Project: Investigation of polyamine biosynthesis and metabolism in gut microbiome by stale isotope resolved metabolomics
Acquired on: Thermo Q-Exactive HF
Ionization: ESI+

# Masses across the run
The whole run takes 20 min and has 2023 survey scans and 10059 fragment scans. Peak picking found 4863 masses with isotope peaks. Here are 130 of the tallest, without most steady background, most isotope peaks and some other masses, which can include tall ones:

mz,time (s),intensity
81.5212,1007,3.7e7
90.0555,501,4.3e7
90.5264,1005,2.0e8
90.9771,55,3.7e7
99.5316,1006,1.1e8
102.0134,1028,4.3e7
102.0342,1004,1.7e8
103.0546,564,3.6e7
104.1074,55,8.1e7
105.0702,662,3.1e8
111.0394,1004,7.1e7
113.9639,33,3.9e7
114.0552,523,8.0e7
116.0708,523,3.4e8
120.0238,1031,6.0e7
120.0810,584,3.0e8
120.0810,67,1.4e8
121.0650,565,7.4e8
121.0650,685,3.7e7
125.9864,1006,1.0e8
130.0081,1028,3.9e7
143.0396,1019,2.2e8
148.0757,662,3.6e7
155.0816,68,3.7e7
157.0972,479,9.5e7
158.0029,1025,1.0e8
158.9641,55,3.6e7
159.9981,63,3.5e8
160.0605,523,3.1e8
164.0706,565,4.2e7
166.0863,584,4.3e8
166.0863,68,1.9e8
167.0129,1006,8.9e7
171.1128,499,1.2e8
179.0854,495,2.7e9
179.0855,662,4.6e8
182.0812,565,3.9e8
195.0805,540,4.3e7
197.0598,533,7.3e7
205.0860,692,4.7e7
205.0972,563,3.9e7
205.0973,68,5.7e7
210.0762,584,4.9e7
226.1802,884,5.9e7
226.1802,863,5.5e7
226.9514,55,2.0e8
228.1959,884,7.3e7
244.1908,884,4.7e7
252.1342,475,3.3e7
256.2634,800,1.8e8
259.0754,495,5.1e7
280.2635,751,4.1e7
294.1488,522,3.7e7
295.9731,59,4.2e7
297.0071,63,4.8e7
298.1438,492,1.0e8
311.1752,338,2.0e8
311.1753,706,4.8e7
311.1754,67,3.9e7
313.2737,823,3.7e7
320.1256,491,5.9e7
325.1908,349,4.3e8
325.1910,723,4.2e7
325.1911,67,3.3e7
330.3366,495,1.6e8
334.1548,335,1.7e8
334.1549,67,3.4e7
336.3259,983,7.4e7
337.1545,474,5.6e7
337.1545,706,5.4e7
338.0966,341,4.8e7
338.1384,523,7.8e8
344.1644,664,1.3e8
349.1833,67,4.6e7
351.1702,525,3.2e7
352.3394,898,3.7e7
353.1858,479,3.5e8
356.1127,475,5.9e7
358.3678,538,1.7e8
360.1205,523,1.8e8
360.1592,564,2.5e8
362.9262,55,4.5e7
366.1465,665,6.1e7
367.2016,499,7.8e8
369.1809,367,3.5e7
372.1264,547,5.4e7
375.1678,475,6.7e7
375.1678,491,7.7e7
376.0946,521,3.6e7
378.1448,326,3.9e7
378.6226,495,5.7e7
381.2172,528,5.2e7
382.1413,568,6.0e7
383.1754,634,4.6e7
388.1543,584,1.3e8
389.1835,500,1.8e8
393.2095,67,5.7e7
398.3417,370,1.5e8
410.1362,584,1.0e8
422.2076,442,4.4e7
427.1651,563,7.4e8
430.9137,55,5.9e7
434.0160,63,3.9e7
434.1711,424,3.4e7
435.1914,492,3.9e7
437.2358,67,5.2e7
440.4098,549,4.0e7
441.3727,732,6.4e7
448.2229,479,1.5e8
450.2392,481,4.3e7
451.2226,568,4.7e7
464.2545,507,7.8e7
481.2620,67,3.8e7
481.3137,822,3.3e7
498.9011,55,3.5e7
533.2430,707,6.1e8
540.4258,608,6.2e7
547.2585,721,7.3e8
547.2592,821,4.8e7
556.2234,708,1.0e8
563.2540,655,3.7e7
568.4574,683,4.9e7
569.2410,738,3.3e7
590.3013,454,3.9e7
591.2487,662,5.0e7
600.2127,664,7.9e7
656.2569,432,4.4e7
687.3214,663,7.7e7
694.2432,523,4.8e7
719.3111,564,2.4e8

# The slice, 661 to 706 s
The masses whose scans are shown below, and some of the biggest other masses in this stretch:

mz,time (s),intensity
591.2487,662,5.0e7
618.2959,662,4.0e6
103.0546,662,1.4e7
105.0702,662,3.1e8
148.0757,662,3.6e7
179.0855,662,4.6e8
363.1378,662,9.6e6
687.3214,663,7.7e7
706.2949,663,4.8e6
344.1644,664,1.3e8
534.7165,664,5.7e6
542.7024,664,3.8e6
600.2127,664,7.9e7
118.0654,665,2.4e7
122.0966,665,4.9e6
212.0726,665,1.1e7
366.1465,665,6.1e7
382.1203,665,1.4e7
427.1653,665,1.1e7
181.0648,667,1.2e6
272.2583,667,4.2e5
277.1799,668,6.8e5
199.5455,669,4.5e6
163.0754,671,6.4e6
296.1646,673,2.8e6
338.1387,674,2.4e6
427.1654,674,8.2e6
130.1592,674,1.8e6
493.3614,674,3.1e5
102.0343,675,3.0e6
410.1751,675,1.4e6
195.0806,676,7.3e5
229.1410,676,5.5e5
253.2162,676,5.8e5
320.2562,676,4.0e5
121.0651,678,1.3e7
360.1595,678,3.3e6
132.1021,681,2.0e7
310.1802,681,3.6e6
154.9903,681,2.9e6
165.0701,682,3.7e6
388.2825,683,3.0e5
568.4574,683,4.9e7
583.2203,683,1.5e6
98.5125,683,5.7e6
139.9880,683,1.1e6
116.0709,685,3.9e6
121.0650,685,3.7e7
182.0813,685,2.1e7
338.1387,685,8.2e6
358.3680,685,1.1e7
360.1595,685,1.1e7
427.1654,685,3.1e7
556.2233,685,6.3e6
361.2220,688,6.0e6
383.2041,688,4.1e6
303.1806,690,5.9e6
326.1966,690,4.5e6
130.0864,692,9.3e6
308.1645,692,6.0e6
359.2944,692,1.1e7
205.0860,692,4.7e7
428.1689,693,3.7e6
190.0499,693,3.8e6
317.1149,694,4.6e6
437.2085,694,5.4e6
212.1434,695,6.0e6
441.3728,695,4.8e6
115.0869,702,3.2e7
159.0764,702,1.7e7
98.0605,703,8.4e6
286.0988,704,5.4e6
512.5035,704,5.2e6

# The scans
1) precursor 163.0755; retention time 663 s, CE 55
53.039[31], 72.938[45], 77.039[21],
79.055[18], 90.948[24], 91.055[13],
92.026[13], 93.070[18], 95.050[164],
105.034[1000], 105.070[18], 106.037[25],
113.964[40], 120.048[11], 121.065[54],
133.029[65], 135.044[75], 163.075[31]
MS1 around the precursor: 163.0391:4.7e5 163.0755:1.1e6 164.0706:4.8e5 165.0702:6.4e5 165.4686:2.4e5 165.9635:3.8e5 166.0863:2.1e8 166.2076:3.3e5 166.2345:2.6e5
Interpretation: Composition C10H11O2+; not identified further. Class: Organooxygen compounds.
Assigned peaks:
95.050: C6H7O+
105.034: C7H5O+
121.065: C8H9O+
133.029: C8H5O2+
135.044: C8H7O2+
163.075: precursor

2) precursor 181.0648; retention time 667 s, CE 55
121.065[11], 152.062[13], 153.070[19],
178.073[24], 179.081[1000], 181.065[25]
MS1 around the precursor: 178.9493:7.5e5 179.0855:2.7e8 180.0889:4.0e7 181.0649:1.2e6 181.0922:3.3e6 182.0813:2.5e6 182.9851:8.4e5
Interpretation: Likely formula C13H8O ([M+H]+, ion C13H9O+). Some main peaks are unassigned, so the spectrum may be mixed. The spectrum may be mixed.

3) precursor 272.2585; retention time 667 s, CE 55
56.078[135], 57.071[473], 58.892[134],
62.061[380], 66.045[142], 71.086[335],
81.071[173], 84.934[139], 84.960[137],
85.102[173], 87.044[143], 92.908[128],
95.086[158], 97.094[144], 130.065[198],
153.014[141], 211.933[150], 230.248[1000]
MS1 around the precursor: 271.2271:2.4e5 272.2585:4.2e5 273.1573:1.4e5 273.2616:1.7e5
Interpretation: Likely formula C16H33NO2 ([M+H]+, ion C16H34NO2+).
Structure candidates, most likely first:
0.36 Myristoyl Ethanolamide, CCCCCCCCCCCCCC(=O)NCCO as [M+H]+
0.03 Dodecyl methacrylate, C=C(C)C(=O)OCCCCCCCCCCCC as [M+NH4]+
0.61 none of these
Assigned peaks:
57.071: C4H9+
62.061: C2H8NO+
71.086: C5H11+
81.071: C6H9+
85.102: C6H13+
87.044: C4H7O2+
95.086: C7H11+
230.248: C14H32NO+

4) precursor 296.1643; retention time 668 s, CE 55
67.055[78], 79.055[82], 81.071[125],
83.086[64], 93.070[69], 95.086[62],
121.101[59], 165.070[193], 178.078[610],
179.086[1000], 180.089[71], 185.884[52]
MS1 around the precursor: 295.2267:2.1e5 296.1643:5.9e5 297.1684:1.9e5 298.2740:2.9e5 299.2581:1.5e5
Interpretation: Composition C19H22NO2+; not identified further.
Assigned peaks:
67.055: C5H7+
79.055: C6H7+
81.071: C6H9+
83.086: C6H11+
93.070: C7H9+
95.086: C7H11+
121.101: C9H13+
165.070: C13H9+
178.078: C14H10+•
179.086: C14H11+

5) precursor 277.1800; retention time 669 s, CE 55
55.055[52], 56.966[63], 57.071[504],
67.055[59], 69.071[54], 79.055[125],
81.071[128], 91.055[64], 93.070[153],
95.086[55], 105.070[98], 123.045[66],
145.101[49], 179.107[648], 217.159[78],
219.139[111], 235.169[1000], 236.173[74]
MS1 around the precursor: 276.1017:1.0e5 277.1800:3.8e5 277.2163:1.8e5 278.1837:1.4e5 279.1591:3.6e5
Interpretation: Likely formula C17H24O3 ([M+H]+, ion C17H25O3+).
Structure candidates for C17H24O3 [M+H]+, most likely first:
0.38 (2,6-ditert-butyl-4-formylphenyl) acetate, CC(=O)Oc1c(C(C)(C)C)cc(C=O)cc1C(C)(C)C
0.05 (2,4-ditert-butyl-6-formylphenyl) acetate, CC(=O)Oc1c(C=O)cc(C(C)(C)C)cc1C(C)(C)C
0.03 (3,6-ditert-butyl-2-formylphenyl) acetate, CC(=O)Oc1c(C(C)(C)C)ccc(C(C)(C)C)c1C=O
0.03 CC(=O)OC=C1C=C(C(C)(C)C)C(=O)C(C(C)(C)C)=C1
0.51 none of these
Assigned peaks:
55.055: C4H7+
57.071: C4H9+
67.055: C5H7+
69.071: C5H9+
79.055: C6H7+
81.071: C6H9+
91.055: C7H7+
93.070: C7H9+
95.086: C7H11+
105.070: C8H9+
123.045: C7H7O2+
145.101: C11H13+
179.107: C11H15O2+
217.159: C15H21O+
219.139: C14H19O2+
235.169: C15H23O2+

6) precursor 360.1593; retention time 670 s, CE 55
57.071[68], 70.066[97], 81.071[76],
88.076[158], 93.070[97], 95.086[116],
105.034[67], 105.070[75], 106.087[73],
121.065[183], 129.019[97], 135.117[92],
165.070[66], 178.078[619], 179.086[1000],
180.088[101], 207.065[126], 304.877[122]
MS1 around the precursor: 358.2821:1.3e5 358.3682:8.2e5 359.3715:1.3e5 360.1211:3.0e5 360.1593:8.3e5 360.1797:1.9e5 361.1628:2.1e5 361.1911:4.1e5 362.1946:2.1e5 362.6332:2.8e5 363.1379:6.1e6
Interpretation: Likely formula C23H21NO3 ([M+H]+, ion C23H22NO3+). Class: Fluorenes.
Structure candidates for C23H21NO3 [M+H]+, most likely first:
0.09 9H-fluoren-9-ylmethyl N-[2-(4-hydroxyphenyl)ethyl]carbamate, O=C(NCCc1ccc(O)cc1)OCC1c2ccccc2-c2ccccc21 (in silico)
0.05 O=C(NC(CO)c1ccccc1)OCC1c2ccccc2-c2ccccc21
0.04 CC(NC(=O)OCC1c2ccccc2-c2ccccc21)c1ccc(O)cc1
0.82 none of these
Assigned peaks:
57.071: C4H9+
70.066: C4H8N+
81.071: C6H9+
88.076: C4H10NO+
93.070: C7H9+
95.086: C7H11+
105.034: C7H5O+
105.070: C8H9+
106.087: C4H12NO2+
121.065: C8H9O+
135.117: C10H15+
165.070: C13H9+
178.078: C14H10+•
179.086: C14H11+

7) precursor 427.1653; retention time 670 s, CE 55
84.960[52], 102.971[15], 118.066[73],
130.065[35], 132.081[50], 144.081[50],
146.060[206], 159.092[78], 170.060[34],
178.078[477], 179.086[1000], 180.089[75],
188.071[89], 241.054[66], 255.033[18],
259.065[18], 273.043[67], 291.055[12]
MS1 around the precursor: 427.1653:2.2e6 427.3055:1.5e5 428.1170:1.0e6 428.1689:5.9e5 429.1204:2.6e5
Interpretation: Level 2: C26H22N2O4 | [M+H]+ | O=C(NC(Cc1c[nH]c2ccccc12)C(=O)O)OCC1c2ccccc2-c2ccccc21.
Assigned peaks:
118.066: C8H8N+ from *c1c[nH]c2ccccc12
130.065: C9H8N+ indolylmethyl (quinolinium)
132.081: C9H10N+ from *Cc1c[nH]c2ccccc12
144.081: C10H10N+
146.060: C9H8NO+
159.092: C10H11N2+ tryptophan immonium
170.060: C11H8NO+
178.078: C14H10+•
179.086: C14H11+ from *CC1c2ccccc2-c2ccccc21
188.071: C11H10NO2+ from *C(Cc1c[nH]c2ccccc12)C(=O)O

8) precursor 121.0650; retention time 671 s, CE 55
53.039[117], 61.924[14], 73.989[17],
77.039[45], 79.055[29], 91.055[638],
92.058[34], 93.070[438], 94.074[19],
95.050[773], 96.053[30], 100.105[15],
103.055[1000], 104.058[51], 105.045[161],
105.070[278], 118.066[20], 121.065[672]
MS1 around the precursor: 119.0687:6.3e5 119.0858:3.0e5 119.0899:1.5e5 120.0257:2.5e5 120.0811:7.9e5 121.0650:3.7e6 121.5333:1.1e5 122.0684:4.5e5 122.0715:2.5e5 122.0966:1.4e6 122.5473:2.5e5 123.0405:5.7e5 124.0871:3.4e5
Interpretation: Composition C8H9O+; not identified further. Possibly formed in the source.
Assigned peaks:
53.039: C4H5+
77.039: C6H5+
91.055: C7H7+
93.070: C7H9+
95.050: C6H7O+
103.055: C8H7+
121.065: precursor

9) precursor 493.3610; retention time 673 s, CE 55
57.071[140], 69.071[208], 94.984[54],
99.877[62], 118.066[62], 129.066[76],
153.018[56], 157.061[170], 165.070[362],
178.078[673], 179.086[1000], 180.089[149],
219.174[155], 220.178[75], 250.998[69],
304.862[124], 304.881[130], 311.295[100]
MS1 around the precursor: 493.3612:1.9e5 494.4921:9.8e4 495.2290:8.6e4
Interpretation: Small ions: 157.061 C6H9N2O3+, 129.066 C5H9N2O2+, 118.066 C8H8N+, 69.071 C5H9+. No confident formula. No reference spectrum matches.

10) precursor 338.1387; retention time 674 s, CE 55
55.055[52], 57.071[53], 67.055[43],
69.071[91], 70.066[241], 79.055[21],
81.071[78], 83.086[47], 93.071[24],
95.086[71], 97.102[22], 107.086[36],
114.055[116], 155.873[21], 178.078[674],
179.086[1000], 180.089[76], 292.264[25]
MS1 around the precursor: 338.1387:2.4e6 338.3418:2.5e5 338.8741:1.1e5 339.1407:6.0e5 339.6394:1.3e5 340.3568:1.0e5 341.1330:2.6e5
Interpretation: Composition C20H20NO4+; not identified further.
Assigned peaks:
55.055: C4H7+
57.071: C4H9+
67.055: C5H7+
69.071: C5H9+
70.066: C4H8N+
81.071: C6H9+
83.086: C6H11+
95.086: C7H11+
114.055: C5H8NO2+
178.078: C14H10+•
179.086: C14H11+

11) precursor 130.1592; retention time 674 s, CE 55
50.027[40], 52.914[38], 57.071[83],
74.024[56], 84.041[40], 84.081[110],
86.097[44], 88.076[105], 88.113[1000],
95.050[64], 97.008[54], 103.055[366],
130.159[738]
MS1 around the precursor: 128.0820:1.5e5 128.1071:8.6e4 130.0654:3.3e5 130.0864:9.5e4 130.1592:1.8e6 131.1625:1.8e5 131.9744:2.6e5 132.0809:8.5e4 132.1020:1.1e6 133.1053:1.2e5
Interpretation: Composition C8H20N+; not identified further.
Assigned peaks:
57.071: C4H9+
86.097: C5H12N+
88.113: C5H14N+
130.159: precursor

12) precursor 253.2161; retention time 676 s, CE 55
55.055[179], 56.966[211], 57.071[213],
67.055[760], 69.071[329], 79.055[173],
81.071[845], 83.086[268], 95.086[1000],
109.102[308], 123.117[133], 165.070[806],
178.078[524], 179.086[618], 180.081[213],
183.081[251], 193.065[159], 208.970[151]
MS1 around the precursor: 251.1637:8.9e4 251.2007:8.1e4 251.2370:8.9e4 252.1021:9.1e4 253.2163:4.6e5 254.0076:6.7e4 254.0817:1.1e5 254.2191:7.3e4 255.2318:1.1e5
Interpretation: Composition C16H29O2+; not identified further. This scan alone may not settle the call.
Assigned peaks:
55.055: C4H7+
57.071: C4H9+
67.055: C5H7+
69.071: C5H9+
79.055: C6H7+
81.071: C6H9+
83.086: C6H11+
95.086: C7H11+
109.102: C8H13+
123.117: C9H15+

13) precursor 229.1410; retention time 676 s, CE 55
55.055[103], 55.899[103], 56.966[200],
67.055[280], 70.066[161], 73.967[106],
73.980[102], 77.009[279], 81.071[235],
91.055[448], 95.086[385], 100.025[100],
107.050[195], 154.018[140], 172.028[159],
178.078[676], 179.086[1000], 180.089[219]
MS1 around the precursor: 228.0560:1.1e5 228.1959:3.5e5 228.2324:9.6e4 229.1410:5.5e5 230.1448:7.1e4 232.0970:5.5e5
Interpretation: No confident formula. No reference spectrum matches.

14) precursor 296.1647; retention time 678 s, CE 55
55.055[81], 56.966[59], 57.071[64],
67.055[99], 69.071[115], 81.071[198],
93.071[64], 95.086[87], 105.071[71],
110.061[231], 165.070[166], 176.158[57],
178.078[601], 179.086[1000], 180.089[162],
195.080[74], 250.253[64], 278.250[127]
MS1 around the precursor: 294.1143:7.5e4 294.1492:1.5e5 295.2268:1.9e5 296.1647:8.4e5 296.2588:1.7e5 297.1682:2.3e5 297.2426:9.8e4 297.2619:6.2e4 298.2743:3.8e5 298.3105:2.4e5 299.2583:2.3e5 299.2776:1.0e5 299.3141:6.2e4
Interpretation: Likely formula C19H21NO2 ([M+H]+, ion C19H22NO2+).
Assigned peaks:
55.055: C4H7+
57.071: C4H9+
67.055: C5H7+
69.071: C5H9+
81.071: C6H9+
93.071: C7H9+
95.086: C7H11+
105.071: C8H9+
110.061: C6H8NO+
165.070: C13H9+
178.078: C14H10+•
179.086: C14H11+

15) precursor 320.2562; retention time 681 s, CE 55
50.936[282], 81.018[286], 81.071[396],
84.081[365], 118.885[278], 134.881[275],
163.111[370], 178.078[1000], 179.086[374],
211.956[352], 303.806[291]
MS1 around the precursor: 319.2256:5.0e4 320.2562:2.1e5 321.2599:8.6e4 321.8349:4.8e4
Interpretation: Composition C18H35NNaO2+; not identified further. Another ion of the same compound would help confirm this. Some main peaks are unassigned, so the spectrum may be mixed.

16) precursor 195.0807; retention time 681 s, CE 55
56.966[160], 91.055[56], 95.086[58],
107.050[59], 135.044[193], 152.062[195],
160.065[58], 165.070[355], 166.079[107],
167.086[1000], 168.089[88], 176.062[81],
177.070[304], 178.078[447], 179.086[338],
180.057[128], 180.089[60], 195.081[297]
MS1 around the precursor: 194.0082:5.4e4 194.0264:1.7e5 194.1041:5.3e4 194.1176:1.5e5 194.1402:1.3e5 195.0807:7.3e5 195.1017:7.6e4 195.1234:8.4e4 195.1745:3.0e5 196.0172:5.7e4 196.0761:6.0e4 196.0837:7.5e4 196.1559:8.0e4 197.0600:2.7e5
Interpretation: Likely formula C14H10O ([M+H]+, ion C14H11O+).
Structure candidates for C14H10O [M+H]+, most likely first:
0.06 9-phenanthrol, Oc1cc2ccccc2c2ccccc12
0.04 9,10-epoxy-9,10-dihydrophenanthrene, c1ccc2c(c1)-c1ccccc1C1OC21
0.03 1-Hydroxyphenanthrene, Oc1cccc2c1ccc1ccccc12
0.87 none of these
Assigned peaks:
91.055: C7H7+
107.050: C7H7O+
152.062: C12H8+•
165.070: C13H9+
166.079: C13H10+•
167.086: C13H11+
177.070: C14H9+
178.078: C14H10+•
180.057: C13H8O+•
195.081: precursor

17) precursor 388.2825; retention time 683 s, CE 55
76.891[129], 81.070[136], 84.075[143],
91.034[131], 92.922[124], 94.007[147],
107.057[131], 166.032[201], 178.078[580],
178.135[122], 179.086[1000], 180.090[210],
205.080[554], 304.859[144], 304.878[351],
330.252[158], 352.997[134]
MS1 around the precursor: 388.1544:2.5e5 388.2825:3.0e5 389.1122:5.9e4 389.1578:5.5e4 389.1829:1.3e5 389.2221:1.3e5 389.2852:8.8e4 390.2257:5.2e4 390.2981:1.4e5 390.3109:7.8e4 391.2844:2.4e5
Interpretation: Composition C22H39NNaO3+; not identified further. Another ion of the same compound would help confirm this.

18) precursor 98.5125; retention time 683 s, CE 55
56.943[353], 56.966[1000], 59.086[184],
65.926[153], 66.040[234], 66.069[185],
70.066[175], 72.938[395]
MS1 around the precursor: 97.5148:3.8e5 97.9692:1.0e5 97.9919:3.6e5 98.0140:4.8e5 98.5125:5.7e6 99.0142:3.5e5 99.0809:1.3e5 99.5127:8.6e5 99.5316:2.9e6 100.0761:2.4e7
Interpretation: No confident formula. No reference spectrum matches.

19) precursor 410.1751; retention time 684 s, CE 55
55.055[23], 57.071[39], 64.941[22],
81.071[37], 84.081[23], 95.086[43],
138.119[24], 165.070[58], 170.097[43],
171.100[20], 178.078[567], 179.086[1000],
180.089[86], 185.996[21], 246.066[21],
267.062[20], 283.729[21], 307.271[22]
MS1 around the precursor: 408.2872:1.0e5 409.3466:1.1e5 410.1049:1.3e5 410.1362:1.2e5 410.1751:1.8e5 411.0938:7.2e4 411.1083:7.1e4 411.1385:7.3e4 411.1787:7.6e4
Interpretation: Formula candidates: C27H24NO3+ 0.80. The first would be C27H23NO3 as [M+H]+. Under C27H24NO3+: fragment formulas: 179.086 C14H11+, 170.097 C12H12N+, 165.070 C13H9+, 95.086 C7H11+. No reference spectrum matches. The spectrum may be mixed.

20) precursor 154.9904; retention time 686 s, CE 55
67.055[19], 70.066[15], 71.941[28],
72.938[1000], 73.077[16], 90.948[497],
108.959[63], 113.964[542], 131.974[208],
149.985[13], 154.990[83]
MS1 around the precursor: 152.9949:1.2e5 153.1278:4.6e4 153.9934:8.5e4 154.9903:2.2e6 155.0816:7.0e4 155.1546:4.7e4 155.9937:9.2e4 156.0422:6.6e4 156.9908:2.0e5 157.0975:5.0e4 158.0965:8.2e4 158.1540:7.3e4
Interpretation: Reads as inorganic or metal-containing ion.

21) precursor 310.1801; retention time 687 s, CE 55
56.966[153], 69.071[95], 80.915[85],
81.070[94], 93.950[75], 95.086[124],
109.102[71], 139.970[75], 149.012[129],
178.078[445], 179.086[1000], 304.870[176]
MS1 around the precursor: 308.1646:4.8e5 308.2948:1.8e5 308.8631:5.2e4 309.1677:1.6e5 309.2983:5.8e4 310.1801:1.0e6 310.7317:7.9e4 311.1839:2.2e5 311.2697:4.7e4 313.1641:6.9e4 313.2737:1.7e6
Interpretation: Composition C20H24NO2+; not identified further.
Assigned peaks:
69.071: C5H9+
81.070: C6H9+
95.086: C7H11+
109.102: C8H13+
178.078: C14H10+•
179.086: C14H11+

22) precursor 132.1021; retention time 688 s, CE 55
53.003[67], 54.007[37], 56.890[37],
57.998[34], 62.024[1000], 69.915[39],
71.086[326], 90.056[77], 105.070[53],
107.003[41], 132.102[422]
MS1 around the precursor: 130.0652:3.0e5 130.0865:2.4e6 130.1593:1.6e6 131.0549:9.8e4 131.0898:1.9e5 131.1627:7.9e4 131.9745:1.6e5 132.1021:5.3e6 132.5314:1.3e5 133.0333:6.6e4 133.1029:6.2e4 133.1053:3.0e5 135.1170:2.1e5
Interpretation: Likely formula C6H13NO2 ([M+H]+, ion C6H14NO2+).
Assigned peaks:
53.003: C3HO+
62.024: CH4NO2+
71.086: C5H11+
90.056: C3H8NO2+
132.102: precursor

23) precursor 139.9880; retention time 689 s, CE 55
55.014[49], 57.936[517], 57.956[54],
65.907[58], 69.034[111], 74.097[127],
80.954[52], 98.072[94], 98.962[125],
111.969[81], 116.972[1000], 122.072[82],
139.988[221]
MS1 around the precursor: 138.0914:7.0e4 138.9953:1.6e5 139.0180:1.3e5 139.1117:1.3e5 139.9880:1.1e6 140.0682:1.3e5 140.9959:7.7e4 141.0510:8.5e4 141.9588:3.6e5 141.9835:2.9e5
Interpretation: Reads as inorganic or metal-containing ion.

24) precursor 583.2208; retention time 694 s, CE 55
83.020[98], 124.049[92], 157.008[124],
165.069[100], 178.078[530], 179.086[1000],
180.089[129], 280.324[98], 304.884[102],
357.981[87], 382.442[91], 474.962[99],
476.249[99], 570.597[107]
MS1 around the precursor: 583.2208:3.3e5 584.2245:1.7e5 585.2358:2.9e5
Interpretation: No confident formula. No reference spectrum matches.

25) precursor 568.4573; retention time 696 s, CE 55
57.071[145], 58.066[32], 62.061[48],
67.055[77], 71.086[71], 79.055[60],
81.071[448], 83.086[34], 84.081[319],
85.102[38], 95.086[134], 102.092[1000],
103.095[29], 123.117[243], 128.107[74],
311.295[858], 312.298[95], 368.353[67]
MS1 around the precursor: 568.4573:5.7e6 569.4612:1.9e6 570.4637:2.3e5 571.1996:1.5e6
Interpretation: Likely formula C33H61NO6 ([M+H]+, ion C33H62NO6+).
Structure candidates for C33H61NO6 [M+H]+, most likely first:
0.13 CCCCCCCCCCCCCCCCCC(=O)OCCN1C(C)(C)CC(OC(=O)CCC(=O)O)CC1(C)C (in silico)
0.87 none of these
Assigned peaks:
57.071: C4H9+
62.061: C2H8NO+
67.055: C5H7+
71.086: C5H11+
79.055: C6H7+
81.071: C6H9+
84.081: C5H10N+
95.086: C7H11+
102.092: C5H12NO+
123.117: C9H15+
128.107: C7H14NO+
368.353: C23H46NO2+

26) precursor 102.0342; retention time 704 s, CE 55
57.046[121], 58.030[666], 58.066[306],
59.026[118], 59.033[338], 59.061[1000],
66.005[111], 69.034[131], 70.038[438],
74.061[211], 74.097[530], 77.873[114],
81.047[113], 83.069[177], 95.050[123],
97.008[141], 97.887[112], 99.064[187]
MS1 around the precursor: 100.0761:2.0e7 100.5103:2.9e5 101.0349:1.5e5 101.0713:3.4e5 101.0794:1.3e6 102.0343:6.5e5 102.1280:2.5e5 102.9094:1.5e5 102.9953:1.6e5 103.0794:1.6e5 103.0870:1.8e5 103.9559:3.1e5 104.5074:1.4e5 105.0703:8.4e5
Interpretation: No confident formula. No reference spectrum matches.

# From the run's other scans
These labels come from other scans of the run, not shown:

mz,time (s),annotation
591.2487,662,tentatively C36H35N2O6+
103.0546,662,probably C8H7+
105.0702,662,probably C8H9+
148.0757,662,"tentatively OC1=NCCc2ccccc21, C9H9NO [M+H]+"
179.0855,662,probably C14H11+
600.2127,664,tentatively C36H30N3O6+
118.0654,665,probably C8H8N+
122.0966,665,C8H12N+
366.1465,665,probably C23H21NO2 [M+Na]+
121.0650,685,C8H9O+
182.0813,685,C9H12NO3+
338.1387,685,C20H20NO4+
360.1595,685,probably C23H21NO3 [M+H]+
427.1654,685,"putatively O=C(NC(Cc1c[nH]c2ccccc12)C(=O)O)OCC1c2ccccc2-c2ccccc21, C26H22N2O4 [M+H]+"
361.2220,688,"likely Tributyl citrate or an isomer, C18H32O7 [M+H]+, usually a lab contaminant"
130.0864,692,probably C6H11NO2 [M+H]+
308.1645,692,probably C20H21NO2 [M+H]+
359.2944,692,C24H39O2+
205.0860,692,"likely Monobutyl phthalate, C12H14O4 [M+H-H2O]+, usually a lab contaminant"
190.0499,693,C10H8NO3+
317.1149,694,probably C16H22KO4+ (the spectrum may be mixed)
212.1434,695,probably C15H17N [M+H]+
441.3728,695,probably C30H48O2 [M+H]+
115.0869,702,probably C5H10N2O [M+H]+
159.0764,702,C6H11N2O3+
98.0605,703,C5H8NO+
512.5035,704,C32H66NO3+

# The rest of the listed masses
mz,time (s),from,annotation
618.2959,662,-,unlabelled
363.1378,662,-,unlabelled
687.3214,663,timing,probably [2M+H]+ of the molecule that gives 366.1465 (C23H21NO2)
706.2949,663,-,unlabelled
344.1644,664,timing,probably [M+H]+ of the molecule that gives 366.1465 (C23H21NO2)
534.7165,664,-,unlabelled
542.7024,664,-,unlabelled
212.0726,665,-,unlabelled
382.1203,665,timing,probably [M+K]+ of the molecule that gives 366.1465 (C23H21NO2)
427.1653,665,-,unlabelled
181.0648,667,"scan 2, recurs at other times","probably C13H8O [M+H]+ (the spectrum may be mixed) (perhaps background, or a peak's tail)"
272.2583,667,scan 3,probably C16H33NO2 [M+H]+
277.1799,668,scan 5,probably C17H24O3 [M+H]+
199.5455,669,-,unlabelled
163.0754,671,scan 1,C10H11O2+
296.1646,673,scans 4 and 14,probably C19H21NO2 [M+H]+
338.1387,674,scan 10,C20H20NO4+
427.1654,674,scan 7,"putatively O=C(NC(Cc1c[nH]c2ccccc12)C(=O)O)OCC1c2ccccc2-c2ccccc21, C26H22N2O4 [M+H]+"
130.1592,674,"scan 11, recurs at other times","C8H20N+ (perhaps background, or a peak's tail)"
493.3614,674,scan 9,unlabelled
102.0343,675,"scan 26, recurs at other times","unlabelled (perhaps background, or a peak's tail)"
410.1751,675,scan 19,unlabelled
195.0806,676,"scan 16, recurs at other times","probably C14H10O [M+H]+ (perhaps background, or a peak's tail)"
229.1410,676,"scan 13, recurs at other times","unlabelled (perhaps background, or a peak's tail)"
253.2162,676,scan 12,probably C16H29O2+
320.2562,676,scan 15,probably C18H35NNaO2+ (the spectrum may be mixed)
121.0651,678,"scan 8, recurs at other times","C8H9O+ (perhaps background, or a peak's tail)"
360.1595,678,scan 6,probably C23H21NO3 [M+H]+
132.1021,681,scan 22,probably C6H13NO2 [M+H]+
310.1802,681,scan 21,C20H24NO2+
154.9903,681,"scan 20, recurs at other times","probably an inorganic or metal-containing ion (perhaps background, or a peak's tail)"
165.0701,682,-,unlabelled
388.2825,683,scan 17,probably C22H39NNaO3+
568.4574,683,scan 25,probably C33H61NO6 [M+H]+
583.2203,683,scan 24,unlabelled
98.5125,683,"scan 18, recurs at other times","unlabelled (perhaps background, or a peak's tail)"
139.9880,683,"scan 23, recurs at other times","probably an inorganic or metal-containing ion (perhaps background, or a peak's tail)"
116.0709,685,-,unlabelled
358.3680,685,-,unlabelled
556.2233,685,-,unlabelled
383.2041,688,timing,"probably [M+Na]+ of the molecule that gives 361.2220 (likely Tributyl citrate or an isomer), usually a lab contaminant"
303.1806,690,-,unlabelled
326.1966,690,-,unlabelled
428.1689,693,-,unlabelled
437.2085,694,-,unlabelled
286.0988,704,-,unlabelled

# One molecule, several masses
- At 665 s, 4 masses probably come from one molecule, C23H21NO2: 366.1465 [M+Na]+, 344.1644 [M+H]+, 382.1203 [M+K]+ and 687.3214 [2M+H]+.
- At 688 s, 2 masses probably come from one molecule, likely Tributyl citrate or an isomer (C18H32O7), usually a lab contaminant: 361.2220 [M+H]+ and 383.2041 [M+Na]+.